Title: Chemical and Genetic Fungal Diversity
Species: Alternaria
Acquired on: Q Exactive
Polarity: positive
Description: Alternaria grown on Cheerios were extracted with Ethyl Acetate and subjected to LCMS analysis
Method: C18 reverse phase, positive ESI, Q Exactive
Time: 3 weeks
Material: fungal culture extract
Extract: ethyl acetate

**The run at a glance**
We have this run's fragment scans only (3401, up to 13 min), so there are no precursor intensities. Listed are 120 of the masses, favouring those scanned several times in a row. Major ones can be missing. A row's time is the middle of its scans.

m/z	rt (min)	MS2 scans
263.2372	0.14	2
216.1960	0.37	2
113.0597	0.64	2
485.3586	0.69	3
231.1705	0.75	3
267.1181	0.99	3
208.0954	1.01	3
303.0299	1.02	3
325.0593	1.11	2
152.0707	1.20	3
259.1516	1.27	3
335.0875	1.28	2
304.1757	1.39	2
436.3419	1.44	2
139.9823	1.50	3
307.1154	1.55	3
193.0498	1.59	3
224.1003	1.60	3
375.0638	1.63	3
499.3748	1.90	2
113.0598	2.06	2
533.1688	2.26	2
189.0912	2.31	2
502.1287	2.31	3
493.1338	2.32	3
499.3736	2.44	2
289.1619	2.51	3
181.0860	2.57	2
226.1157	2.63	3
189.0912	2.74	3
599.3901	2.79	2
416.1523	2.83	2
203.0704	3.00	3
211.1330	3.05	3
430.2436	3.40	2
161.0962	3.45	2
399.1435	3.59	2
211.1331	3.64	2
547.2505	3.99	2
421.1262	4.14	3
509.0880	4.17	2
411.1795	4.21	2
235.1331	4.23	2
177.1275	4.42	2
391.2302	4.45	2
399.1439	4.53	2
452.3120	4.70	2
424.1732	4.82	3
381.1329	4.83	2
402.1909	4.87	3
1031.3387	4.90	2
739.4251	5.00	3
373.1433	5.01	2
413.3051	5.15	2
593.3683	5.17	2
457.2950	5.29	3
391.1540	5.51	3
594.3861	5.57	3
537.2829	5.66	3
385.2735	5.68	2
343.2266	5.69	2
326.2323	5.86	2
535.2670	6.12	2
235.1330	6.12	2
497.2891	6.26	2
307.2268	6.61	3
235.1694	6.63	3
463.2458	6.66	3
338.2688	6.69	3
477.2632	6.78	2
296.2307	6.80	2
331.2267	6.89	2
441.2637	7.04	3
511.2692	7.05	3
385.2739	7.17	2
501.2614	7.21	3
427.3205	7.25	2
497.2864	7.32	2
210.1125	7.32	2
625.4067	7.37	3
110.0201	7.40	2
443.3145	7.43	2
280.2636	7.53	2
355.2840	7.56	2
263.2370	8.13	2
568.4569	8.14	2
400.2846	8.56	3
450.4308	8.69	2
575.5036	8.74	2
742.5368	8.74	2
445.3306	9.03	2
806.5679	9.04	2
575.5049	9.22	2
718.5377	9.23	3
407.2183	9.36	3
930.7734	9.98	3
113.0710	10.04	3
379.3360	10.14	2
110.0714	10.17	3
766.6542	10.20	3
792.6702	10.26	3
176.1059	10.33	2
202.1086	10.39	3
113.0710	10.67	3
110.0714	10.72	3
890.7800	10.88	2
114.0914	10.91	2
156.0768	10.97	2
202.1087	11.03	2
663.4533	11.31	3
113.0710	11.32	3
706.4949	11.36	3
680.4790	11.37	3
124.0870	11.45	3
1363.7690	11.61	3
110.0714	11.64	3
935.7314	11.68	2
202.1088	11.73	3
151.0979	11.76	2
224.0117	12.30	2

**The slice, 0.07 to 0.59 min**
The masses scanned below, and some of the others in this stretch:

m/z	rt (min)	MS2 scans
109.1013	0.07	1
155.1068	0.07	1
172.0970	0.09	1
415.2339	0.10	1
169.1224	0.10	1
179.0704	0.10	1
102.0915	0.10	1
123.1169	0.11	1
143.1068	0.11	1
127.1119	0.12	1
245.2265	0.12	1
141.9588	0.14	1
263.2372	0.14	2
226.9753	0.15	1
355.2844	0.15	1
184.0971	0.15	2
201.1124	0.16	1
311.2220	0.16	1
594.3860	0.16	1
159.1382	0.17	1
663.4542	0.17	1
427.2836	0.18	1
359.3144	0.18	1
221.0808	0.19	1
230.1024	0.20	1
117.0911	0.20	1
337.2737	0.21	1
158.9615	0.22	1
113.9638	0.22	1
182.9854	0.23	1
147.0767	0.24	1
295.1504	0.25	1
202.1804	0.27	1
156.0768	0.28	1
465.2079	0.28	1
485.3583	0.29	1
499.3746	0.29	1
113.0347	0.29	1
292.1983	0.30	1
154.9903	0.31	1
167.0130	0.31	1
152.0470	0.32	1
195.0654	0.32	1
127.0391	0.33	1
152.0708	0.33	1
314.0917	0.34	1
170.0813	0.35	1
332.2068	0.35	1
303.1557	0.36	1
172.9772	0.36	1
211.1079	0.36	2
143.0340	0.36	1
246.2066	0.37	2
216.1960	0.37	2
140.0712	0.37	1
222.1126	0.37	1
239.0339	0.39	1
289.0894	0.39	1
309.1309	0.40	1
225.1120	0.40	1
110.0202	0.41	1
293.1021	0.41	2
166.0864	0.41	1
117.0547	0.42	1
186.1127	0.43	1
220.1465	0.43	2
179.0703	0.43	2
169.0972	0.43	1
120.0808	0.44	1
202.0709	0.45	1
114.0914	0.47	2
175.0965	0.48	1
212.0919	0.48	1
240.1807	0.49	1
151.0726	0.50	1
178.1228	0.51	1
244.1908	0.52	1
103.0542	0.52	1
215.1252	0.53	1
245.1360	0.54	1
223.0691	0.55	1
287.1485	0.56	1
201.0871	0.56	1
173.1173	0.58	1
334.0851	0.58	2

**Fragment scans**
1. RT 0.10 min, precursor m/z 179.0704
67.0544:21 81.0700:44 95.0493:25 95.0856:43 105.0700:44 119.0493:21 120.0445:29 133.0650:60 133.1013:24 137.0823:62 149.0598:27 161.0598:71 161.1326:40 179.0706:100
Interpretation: Ion C10H11O3+, likely [M+H]+ of C10H10O3; structure open. Confidence 0.85.
Assigned peaks: 67.0544: C5H7+ | 81.0700: C6H9+ | 95.0493: C6H7O+ | 95.0856: C7H11+ | 105.0700: C8H9+ | 119.0493: C8H7O+ | 133.0650: C9H9O+ | 149.0598: C9H9O2+ | 161.0598: C10H9O2+ | 179.0706: C10H11O3+ (precursor)

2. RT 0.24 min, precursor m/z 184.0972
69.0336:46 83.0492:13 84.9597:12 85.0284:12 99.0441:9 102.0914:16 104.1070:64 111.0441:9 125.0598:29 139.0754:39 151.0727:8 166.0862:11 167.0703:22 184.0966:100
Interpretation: The ion is C9H14NO3+. Confidence 0.99.
Assigned peaks: 69.0336: C4H5O+ | 83.0492: C5H7O+ | 85.0284: C4H5O2+ | 99.0441: C5H7O2+ | 102.0914: C5H12NO+ | 111.0441: C6H7O2+ | 125.0598: C7H9O2+ | 139.0754: C8H11O2+ | 166.0862: C9H12NO2+ | 167.0703: C9H11O3+ | 184.0966: C9H14NO3+ (precursor)

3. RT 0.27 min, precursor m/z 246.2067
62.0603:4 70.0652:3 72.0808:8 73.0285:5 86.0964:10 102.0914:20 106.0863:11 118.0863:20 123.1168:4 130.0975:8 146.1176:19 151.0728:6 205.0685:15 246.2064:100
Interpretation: Ion C13H28NO3+, likely [M+H]+ of C13H27NO3; structure open. Confidence 0.73.
Assigned peaks: 62.0603: C2H8NO+ | 70.0652: C4H8N+ | 72.0808: C4H10N+ | 73.0285: C3H5O2+ | 86.0964: C5H12N+ | 102.0914: C5H12NO+ | 106.0863: C4H12NO2+ | 118.0863: C5H12NO2+ | 123.1168: C9H15+ | 146.1176: C7H16NO2+ | 246.2064: C13H28NO3+ (precursor)
Ranked candidates for C13H27NO3 [M+H]+: CC1(C)CC(O)CC(C)(C)N1CCOCCO (in silico) (0.13) | CC1CC(C)C(CN(CCO)CCO)C(O)C1 (0.04) | something else (0.83)

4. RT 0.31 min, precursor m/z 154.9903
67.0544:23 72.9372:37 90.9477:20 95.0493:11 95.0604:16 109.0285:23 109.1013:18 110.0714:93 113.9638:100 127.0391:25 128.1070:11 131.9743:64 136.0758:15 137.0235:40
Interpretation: Reads as iron adduct ion (FeC4H7N2O+). A better scan would help confirm this. Confidence 0.91.

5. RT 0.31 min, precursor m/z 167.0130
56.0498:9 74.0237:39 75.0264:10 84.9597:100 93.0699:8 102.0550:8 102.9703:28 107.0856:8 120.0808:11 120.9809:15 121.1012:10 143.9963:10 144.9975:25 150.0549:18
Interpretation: Reads as inorganic or metal-containing ion. A better scan would help confirm this. Confidence 0.78.

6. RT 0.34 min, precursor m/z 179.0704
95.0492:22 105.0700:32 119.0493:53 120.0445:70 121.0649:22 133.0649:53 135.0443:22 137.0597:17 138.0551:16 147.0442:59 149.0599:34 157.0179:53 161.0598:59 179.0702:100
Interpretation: Ion C10H11O3+, likely [M+H]+ of C10H10O3; structure open. Confidence 0.88.
Assigned peaks: 95.0492: C6H7O+ | 105.0700: C8H9+ | 119.0493: C8H7O+ | 121.0649: C8H9O+ | 133.0649: C9H9O+ | 135.0443: C8H7O2+ | 137.0597: C8H9O2+ | 147.0442: C9H7O2+ | 149.0599: C9H9O2+ | 161.0598: C10H9O2+ | 179.0702: C10H11O3+ (precursor)
Ranked candidates for C10H10O3 [M+H]+: Coniferyl aldehyde, COc1cc(C=CC=O)ccc1O (0.17) | [3-(hydroxymethyl)-2-benzofuran-1-yl]methanol, OCc1oc(CO)c2ccccc12 (0.04) | Methyl 4-hydroxycinnamate, COC(=O)C=Cc1ccc(O)cc1 (0.04) | something else (0.75)

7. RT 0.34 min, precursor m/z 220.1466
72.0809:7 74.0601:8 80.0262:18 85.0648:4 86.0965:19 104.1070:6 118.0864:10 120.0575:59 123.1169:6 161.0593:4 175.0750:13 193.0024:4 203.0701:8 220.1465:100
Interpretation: Ion C11H23ClNO+, likely [M+H]+ of C11H22ClNO; structure open. Confidence 0.73.
Assigned peaks: 72.0809: C4H10N+ | 74.0601: C3H8NO+ | 80.0262: C2H7ClN+ | 85.0648: C5H9O+ | 86.0965: C5H12N+ | 104.1070: C5H14NO+ | 120.0575: C5H11ClN+ | 123.1169: C9H15+ | 220.1465: C11H23ClNO+ (precursor)
Ranked candidates for C11H22ClNO [M+H]+: CC1(C)CC(O)CC(C)(C)N1CCCl (in silico) (0.13) | something else (0.87)

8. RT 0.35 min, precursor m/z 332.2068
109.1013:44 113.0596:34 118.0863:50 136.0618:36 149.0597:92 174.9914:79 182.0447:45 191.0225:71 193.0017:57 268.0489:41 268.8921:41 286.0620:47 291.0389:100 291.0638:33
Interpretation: Tentative composition C16H30NO6+. A better scan would help confirm this.

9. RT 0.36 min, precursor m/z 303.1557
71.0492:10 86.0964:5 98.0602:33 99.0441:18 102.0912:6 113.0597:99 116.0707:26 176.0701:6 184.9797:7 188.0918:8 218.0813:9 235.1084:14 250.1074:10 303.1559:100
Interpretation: The ion is C13H23N2O6+. Confidence 0.97.
Assigned peaks: 71.0492: C4H7O+ | 86.0964: C5H12N+ | 98.0602: C5H8NO+ | 99.0441: C5H7O2+ | 102.0912: C5H12NO+ | 113.0597: C6H9O2+ | 116.0707: C5H10NO2+ | 176.0701: C10H10NO2+ | 188.0918: C8H14NO4+ | 218.0813: C12H12NO3+ | 235.1084: C12H15N2O3+ | 250.1074: C13H16NO4+ | 303.1559: C13H23N2O6+ (precursor)

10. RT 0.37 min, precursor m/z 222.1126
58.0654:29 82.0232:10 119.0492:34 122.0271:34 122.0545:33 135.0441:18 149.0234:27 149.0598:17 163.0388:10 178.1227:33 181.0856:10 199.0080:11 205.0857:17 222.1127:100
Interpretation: The ion is C12H16NO3+. Confidence 1.00.
Assigned peaks: 119.0492: C8H7O+ | 135.0441: C8H7O2+ | 149.0234: C8H5O3+ | 149.0598: C9H9O2+ | 163.0388: C9H7O3+ | 178.1227: C11H16NO+ | 181.0856: C10H13O3+ | 205.0857: C12H13O3+ | 222.1127: C12H16NO3+ (precursor)

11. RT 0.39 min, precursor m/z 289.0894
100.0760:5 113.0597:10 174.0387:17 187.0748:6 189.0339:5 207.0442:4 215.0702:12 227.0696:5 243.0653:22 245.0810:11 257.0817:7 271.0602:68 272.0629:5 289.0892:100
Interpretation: By mass alone: 113.0597 C6H9O2+, 100.0760 C5H10NO+. No formula scored well. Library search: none.

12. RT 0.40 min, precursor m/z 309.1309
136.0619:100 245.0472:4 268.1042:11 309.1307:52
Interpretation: Tentative composition C12H17N6O4+. This ion alone may not settle the call. Confidence 0.75.
Assigned peaks: 136.0619: C5H6N5+ | 268.1042: C10H14N5O4+ | 309.1307: C12H17N6O4+ (precursor)

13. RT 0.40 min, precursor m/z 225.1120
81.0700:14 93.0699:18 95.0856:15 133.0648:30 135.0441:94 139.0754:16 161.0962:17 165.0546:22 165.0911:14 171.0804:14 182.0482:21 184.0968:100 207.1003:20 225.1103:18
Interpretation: Ion C12H17O4+, likely [M+H]+ of C12H16O4; structure open. Confidence 0.95.
Assigned peaks: 81.0700: C6H9+ | 93.0699: C7H9+ | 95.0856: C7H11+ | 133.0648: C9H9O+ | 135.0441: C8H7O2+ | 139.0754: C8H11O2+ | 161.0962: C11H13O+ | 165.0546: C9H9O3+ | 165.0911: C10H13O2+ | 171.0804: C12H11O+ | 225.1103: C12H17O4+ (precursor)

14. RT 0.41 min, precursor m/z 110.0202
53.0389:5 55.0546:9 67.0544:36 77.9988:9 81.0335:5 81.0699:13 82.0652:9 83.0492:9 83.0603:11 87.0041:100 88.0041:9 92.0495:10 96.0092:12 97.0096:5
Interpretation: No formula scored well. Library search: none.

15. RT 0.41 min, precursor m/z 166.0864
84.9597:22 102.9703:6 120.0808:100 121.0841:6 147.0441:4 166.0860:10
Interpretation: The ion is C9H12NO2+. Confidence 1.00.
Assigned peaks: 120.0808: C8H10N+ | 166.0860: C9H12NO2+ (precursor)

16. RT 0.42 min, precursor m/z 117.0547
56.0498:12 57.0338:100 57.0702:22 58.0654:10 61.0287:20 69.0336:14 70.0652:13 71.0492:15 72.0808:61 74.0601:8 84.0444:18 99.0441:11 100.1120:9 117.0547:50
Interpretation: Losses from the precursor: H2O to 99.0441, CH2O2 to 71.0492, C2H4O2 to 57.0338. By mass alone: 99.0441 C5H7O2+, 71.0492 C4H7O+, 69.0336 C4H5O+, 61.0287 C2H5O2+, 57.0702 C4H9+, 57.0338 C3H5O+, 56.0498 C3H6N+. No formula scored well. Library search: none.

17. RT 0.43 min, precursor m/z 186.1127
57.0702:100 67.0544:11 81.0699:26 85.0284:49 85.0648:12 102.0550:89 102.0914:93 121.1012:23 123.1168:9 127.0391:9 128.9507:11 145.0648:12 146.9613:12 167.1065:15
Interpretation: Ion C9H16NO3+, likely [M+H]+ of C9H15NO3; structure open. Confidence 0.83.
Assigned peaks: 57.0702: C4H9+ | 67.0544: C5H7+ | 81.0699: C6H9+ | 85.0284: C4H5O2+ | 85.0648: C5H9O+ | 102.0550: C4H8NO2+ | 102.0914: C5H12NO+ | 127.0391: C6H7O3+
Ranked candidates for C9H15NO3 [M+H]+: CC(=O)CC(=O)NC(=O)CC(C)C (in silico) (0.07) | 2-methyl-N-(3-oxobutanoyl)butanamide, CCC(C)C(=O)NC(=O)CC(C)=O (0.06) | N-(3-oxobutanoyl)pentanamide, CCCCC(=O)NC(=O)CC(C)=O (0.04) | something else (0.83)

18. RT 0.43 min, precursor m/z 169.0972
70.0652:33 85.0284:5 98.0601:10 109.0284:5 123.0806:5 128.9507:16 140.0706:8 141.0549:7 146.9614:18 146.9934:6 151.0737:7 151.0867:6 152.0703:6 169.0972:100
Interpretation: Tentatively Cyclo(-Ala-Pro), CC1N=C(O)C2CCCN2C1=O (C8H12N2O2, [M+H]+). Confidence 0.63.
Assigned peaks: 70.0652: C4H8N+ | 85.0284: C4H5O2+ | 98.0601: C5H8NO+ | 109.0284: C6H5O2+ | 140.0706: C7H10NO2+ | 151.0867: C8H11N2O+ | 152.0703: C8H10NO2+ | 169.0972: C8H13N2O2+ (precursor)
Ranked candidates for C8H12N2O2 [M+H]+: Cyclo(-Ala-Pro), CC1N=C(O)C2CCCN2C1=O (0.63) | something else (0.37)

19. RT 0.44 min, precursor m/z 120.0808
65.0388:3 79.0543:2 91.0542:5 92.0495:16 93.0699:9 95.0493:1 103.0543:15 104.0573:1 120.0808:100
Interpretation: The ion is C8H10N+. Confidence 1.00.
Assigned peaks: 65.0388: C5H5+ | 79.0543: C6H7+ | 91.0542: C7H7+ | 92.0495: C6H6N+ | 93.0699: C7H9+ | 103.0543: C8H7+ | 120.0808: C8H10N+ (precursor)

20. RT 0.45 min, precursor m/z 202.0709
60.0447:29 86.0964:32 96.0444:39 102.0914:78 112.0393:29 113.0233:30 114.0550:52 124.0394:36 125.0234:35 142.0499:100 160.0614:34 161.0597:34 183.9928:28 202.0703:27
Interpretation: Tentative composition C8H12NO5+. A better scan would help confirm this. Confidence 0.77.
Assigned peaks: 60.0447: C2H6NO+ | 86.0964: C5H12N+ | 96.0444: C5H6NO+ | 102.0914: C5H12NO+ | 112.0393: C5H6NO2+ | 113.0233: C5H5O3+ | 114.0550: C5H8NO2+ | 124.0394: C6H6NO2+ | 125.0234: C6H5O3+ | 142.0499: C6H8NO3+ | 160.0614: C6H10NO4+ | 202.0703: C8H12NO5+ (precursor)
Ranked candidates for C8H13NO6 [M+H-H2O]+: CC(=O)NC1C(=O)OC(CO)C(O)C1O (0.13) | something else (0.87)

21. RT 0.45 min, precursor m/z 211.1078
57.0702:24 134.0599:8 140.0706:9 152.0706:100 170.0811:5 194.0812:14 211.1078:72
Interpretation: The ion is C10H15N2O3+. Confidence 1.00.
Assigned peaks: 57.0702: C4H9+ | 134.0599: C8H8NO+ | 140.0706: C7H10NO2+ | 152.0706: C8H10NO2+ | 170.0811: C8H12NO3+ | 194.0812: C10H12NO3+ | 211.1078: C10H15N2O3+ (precursor)
Ranked candidates for C10H14N2O3 [M+H]+: CC(=O)NCc1c(CO)cnc(C)c1O (0.14) | CC(=O)NCc1c(O)c(=O)cc(C)n1C (0.05) | something else (0.81)

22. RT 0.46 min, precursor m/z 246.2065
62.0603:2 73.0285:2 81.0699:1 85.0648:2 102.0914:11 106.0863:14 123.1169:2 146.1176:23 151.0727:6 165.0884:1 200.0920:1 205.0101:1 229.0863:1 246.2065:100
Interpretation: The ion is C13H28NO3+. Confidence 0.93.
Assigned peaks: 62.0603: C2H8NO+ | 73.0285: C3H5O2+ | 81.0699: C6H9+ | 85.0648: C5H9O+ | 102.0914: C5H12NO+ | 106.0863: C4H12NO2+ | 123.1169: C9H15+ | 146.1176: C7H16NO2+ | 246.2065: C13H28NO3+ (precursor)

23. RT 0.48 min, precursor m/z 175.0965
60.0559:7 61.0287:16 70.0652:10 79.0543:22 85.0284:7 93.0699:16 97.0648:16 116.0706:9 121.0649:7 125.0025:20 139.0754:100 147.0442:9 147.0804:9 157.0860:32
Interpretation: Ion C8H15O4+, likely [M+H]+ of C8H14O4; structure open. Confidence 0.85.
Assigned peaks: 61.0287: C2H5O2+ | 79.0543: C6H7+ | 85.0284: C4H5O2+ | 93.0699: C7H9+ | 97.0648: C6H9O+ | 121.0649: C8H9O+ | 139.0754: C8H11O2+ | 157.0860: C8H13O3+

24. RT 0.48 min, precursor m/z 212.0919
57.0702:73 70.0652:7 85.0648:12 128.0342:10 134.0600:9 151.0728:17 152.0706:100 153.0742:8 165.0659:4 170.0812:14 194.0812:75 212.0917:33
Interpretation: The ion is C10H14NO4+. Confidence 0.99.
Assigned peaks: 57.0702: C4H9+ | 70.0652: C4H8N+ | 85.0648: C5H9O+ | 128.0342: C5H6NO3+ | 134.0600: C8H8NO+ | 152.0706: C8H10NO2+ | 170.0812: C8H12NO3+ | 194.0812: C10H12NO3+ | 212.0917: C10H14NO4+ (precursor)

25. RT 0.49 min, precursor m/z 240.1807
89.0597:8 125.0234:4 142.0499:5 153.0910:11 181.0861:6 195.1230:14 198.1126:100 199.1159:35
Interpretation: Tentative composition C10H26NO5+. A better scan would help confirm this. Some main peaks are unassigned, so the spectrum may be mixed.

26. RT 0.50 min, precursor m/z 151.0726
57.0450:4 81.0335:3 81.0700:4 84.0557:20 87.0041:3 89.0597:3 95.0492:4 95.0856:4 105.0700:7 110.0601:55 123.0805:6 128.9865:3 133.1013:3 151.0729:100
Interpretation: By mass alone: 110.0601 C6H8NO+, 95.0856 C7H11+, 95.0492 C6H7O+, 89.0597 C4H9O2+, 84.0557 C3H6N3+, 81.0700 C6H9+, 81.0335 C5H5O+, 57.0450 C2H5N2+. No formula scored well. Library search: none.

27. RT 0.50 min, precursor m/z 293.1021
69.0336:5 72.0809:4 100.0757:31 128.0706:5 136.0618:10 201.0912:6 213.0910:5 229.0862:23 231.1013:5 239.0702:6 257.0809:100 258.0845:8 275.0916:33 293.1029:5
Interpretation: Altenuene, COc1cc(O)c2c(c1)C1=CC(O)C(O)CC1(C)OC2=O; C15H16O6, [M+H]+. No standard was run. Confidence 0.90.
Assigned peaks: 69.0336: C4H5O+ | 201.0912: C13H13O2+ | 213.0910: C14H13O2+ | 229.0862: C14H13O3+ | 231.1013: C14H15O3+ | 239.0702: C15H11O3+ | 257.0809: C15H13O4+ | 275.0916: C15H15O5+ | 293.1029: C15H17O6+ (precursor)
Ranked candidates for C15H16O6 [M+H]+: Altenuene, COc1cc(O)c2c(c1)C1=CC(O)C(O)CC1(C)OC2=O (0.90) | something else (0.10)

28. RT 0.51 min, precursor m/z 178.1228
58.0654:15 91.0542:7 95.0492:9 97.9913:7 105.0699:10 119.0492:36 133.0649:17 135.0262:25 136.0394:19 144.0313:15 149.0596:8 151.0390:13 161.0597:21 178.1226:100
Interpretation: The ion is C11H16NO+.

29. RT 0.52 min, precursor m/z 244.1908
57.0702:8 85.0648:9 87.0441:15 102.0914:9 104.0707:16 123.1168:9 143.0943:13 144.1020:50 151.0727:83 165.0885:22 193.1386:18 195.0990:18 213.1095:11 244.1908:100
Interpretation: Ion C13H26NO3+, likely [M+H]+ of C13H25NO3; structure open.

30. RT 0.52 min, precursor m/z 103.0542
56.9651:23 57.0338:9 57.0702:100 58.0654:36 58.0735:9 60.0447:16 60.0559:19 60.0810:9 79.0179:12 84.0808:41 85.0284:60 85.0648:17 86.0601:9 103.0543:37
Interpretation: No formula scored well. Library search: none.

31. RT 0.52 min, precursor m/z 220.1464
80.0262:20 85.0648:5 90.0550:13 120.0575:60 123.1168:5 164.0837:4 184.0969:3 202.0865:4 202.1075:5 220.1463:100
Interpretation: Ion C11H23ClNO+, likely [M+H]+ of C11H22ClNO; structure open. Confidence 0.78. Likely class: Piperidines.
Assigned peaks: 80.0262: C2H7ClN+ | 85.0648: C5H9O+ | 120.0575: C5H11ClN+ | 123.1168: C9H15+ | 164.0837: C7H15ClNO+ | 220.1463: C11H23ClNO+ (precursor)
Ranked candidates for C11H22ClNO [M+H]+: CC1(C)CC(O)CC(C)(C)N1CCCl (in silico) (0.18) | something else (0.82)

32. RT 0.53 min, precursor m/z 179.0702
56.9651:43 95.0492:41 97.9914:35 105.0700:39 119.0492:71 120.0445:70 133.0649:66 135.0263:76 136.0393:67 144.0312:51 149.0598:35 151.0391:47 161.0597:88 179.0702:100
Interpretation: Ion C10H11O3+, likely [M+H]+ of C10H10O3; structure open. Confidence 0.85.
Assigned peaks: 95.0492: C6H7O+ | 105.0700: C8H9+ | 119.0492: C8H7O+ | 133.0649: C9H9O+ | 149.0598: C9H9O2+ | 151.0391: C8H7O3+ | 161.0597: C10H9O2+ | 179.0702: C10H11O3+ (precursor)

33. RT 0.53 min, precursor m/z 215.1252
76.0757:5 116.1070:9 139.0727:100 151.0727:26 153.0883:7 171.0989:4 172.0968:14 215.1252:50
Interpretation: Tentatively 2-N,4-N-bis(methoxymethyl)-1,3,5-triazine-2,4,6-triamine, COCNc1nc(N)nc(NCOC)n1 (C7H14N6O2, [M+H]+). Confidence 0.67. Likely class: Triazines.
Assigned peaks: 76.0757: C3H10NO+ | 215.1252: C7H15N6O2+ (precursor)
Ranked candidates for C7H14N6O2 [M+H]+: 2-N,4-N-bis(methoxymethyl)-1,3,5-triazine-2,4,6-triamine, COCNc1nc(N)nc(NCOC)n1 (0.67) | 2-N,2-N-bis(methoxymethyl)-1,3,5-triazine-2,4,6-triamine, COCN(COC)c1nc(N)nc(N)n1 (0.10) | something else (0.23)

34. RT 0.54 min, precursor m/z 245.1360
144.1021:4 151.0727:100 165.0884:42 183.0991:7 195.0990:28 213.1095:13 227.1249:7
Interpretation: Tentative composition C8H17N6O3+. A better scan would help confirm this. Confidence 0.67.
Assigned peaks: 165.0884: C6H9N6+ | 183.0991: C6H11N6O+ | 195.0990: C7H11N6O+ | 213.1095: C7H13N6O2+ | 227.1249: C8H15N6O2+
Ranked candidates for C8H16N6O3 [M+H]+: COCNc1nc(NCO)nc(NCOC)n1 (0.25) | COCN(COC)c1nc(N)nc(NCO)n1 (0.11) | something else (0.64)

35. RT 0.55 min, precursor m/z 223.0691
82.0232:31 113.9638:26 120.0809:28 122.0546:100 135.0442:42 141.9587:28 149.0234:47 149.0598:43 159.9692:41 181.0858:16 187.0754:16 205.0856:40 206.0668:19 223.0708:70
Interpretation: The ion is C8H12N2NaO4+. This ion alone may not settle the call.

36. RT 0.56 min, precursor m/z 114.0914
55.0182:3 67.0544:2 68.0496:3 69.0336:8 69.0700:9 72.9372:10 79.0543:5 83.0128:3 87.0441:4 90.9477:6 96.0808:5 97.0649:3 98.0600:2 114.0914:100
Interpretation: Ion C6H12NO+, likely [M+H]+ of C6H11NO; structure open. Confidence 0.77.
Assigned peaks: 55.0182: C3H3O+ | 67.0544: C5H7+ | 68.0496: C4H6N+ | 69.0336: C4H5O+ | 69.0700: C5H9+ | 79.0543: C6H7+ | 96.0808: C6H10N+ | 97.0649: C6H9O+ | 98.0600: C5H8NO+ | 114.0914: C6H12NO+ (precursor)
Ranked candidates for C6H11NO [M+H]+: Caprolactam, OC1=NCCCCC1 (0.25) | 3-iminohexan-2-one, CCCC(=N)C(C)=O (0.05) | something else (0.70)

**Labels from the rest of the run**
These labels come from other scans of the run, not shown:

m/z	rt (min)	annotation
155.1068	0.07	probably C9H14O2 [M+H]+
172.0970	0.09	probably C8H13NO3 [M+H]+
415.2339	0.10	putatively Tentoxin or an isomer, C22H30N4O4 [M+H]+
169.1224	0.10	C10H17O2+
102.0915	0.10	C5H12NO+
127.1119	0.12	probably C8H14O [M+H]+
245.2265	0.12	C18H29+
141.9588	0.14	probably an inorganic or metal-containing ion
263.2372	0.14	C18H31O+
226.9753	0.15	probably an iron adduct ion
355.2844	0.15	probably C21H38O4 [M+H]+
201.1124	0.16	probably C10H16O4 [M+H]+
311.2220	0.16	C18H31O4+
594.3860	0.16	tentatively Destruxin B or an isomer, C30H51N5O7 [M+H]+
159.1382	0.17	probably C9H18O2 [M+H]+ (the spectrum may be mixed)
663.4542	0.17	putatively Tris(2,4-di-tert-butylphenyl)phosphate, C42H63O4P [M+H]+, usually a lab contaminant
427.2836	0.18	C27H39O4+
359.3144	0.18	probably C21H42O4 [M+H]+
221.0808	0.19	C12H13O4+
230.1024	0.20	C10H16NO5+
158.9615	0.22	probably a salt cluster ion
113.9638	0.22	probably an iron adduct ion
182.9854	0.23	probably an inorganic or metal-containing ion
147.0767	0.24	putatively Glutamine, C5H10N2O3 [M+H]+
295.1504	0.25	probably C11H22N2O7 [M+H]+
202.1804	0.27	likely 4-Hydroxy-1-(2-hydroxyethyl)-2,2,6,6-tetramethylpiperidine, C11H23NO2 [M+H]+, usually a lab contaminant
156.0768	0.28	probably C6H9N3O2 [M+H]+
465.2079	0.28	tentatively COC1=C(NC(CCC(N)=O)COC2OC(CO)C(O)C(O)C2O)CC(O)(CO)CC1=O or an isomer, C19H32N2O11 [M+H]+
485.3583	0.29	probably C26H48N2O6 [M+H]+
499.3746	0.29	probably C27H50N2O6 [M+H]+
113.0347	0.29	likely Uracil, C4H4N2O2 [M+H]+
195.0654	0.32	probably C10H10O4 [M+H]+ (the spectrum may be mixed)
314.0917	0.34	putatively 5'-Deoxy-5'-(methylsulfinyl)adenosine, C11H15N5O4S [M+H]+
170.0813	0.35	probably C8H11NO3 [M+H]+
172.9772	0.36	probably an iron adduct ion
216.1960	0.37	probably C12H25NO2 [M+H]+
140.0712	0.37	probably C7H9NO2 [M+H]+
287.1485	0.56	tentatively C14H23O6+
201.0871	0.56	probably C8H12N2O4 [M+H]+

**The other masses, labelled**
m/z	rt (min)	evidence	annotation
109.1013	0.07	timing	probably [M+H-H2O]+ of the molecule that gives 127.1119 (C8H14O)
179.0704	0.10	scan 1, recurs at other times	probably C10H10O3 [M+H]+ (perhaps background, or a peak's tail)
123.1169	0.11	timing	probably [M+H-2H2O]+ of the molecule that gives 159.1382 (C9H18O2)
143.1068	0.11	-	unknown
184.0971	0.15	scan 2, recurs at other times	C9H14NO3+ (perhaps background, or a peak's tail)
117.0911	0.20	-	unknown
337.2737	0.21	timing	probably [M+H-H2O]+ of the molecule that gives 355.2844 (C21H38O4)
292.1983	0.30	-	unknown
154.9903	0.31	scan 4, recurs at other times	probably an iron adduct ion (perhaps background, or a peak's tail)
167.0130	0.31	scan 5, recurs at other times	probably an inorganic or metal-containing ion (perhaps background, or a peak's tail)
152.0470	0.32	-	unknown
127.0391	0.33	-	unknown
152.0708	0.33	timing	probably [M+H-H2O]+ of the molecule that gives 170.0813 (C8H11NO3)
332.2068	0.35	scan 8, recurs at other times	tentatively C16H30NO6+ (perhaps background, or a peak's tail)
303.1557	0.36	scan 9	C13H23N2O6+
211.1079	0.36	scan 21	C10H15N2O3+
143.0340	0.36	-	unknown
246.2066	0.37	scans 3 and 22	probably C13H27NO3 [M+H]+
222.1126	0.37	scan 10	C12H16NO3+
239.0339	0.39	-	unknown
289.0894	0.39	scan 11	unknown
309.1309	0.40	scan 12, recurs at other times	tentatively C12H17N6O4+ (perhaps background, or a peak's tail)
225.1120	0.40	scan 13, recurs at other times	probably C12H16O4 [M+H]+ (perhaps background, or a peak's tail)
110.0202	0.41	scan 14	unknown
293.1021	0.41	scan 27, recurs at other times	Altenuene, C15H16O6 [M+H]+ (perhaps background, or a peak's tail)
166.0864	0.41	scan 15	C9H12NO2+
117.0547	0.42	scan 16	unknown
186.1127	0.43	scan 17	probably C9H15NO3 [M+H]+
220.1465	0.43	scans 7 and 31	probably C11H22ClNO [M+H]+
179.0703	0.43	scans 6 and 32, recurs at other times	probably C10H10O3 [M+H]+ (perhaps background, or a peak's tail)
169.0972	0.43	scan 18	tentatively Cyclo(-Ala-Pro), C8H12N2O2 [M+H]+
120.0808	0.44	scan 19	C8H10N+
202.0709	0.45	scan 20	tentatively C8H12NO5+
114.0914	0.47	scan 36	probably C6H11NO [M+H]+
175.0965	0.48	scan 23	probably C8H14O4 [M+H]+
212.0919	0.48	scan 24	C10H14NO4+
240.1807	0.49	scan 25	tentatively C10H26NO5+ (the spectrum may be mixed)
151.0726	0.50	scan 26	unknown
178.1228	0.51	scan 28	probably C11H16NO+
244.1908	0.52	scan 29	probably C13H25NO3 [M+H]+
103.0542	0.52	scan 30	unknown
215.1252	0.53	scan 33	tentatively 2-N,4-N-bis(methoxymethyl)-1,3,5-triazine-2,4,6-triamine, C7H14N6O2 [M+H]+, usually a lab contaminant
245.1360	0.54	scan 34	tentatively C8H17N6O3+
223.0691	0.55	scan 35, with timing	probably [M+Na]+ of the molecule that gives 201.0871 (C8H12N2O4)
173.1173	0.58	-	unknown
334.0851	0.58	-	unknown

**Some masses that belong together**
- At 0.12 min, 2 masses probably come from one molecule, C8H14O: 127.1119 [M+H]+ and 109.1013 [M+H-H2O]+.
- At 0.15 min, 2 masses probably come from one molecule, C21H38O4: 355.2844 [M+H]+ and 337.2737 [M+H-H2O]+.
- At 0.17 min, 2 masses probably come from one molecule, C9H18O2: 159.1382 [M+H]+ and 123.1169 [M+H-2H2O]+.
- At 0.35 min, 2 masses probably come from one molecule, C8H11NO3: 170.0813 [M+H]+ and 152.0708 [M+H-H2O]+.
- At 0.56 min, 2 masses probably come from one molecule, C8H12N2O4: 201.0871 [M+H]+ and 223.0691 [M+Na]+.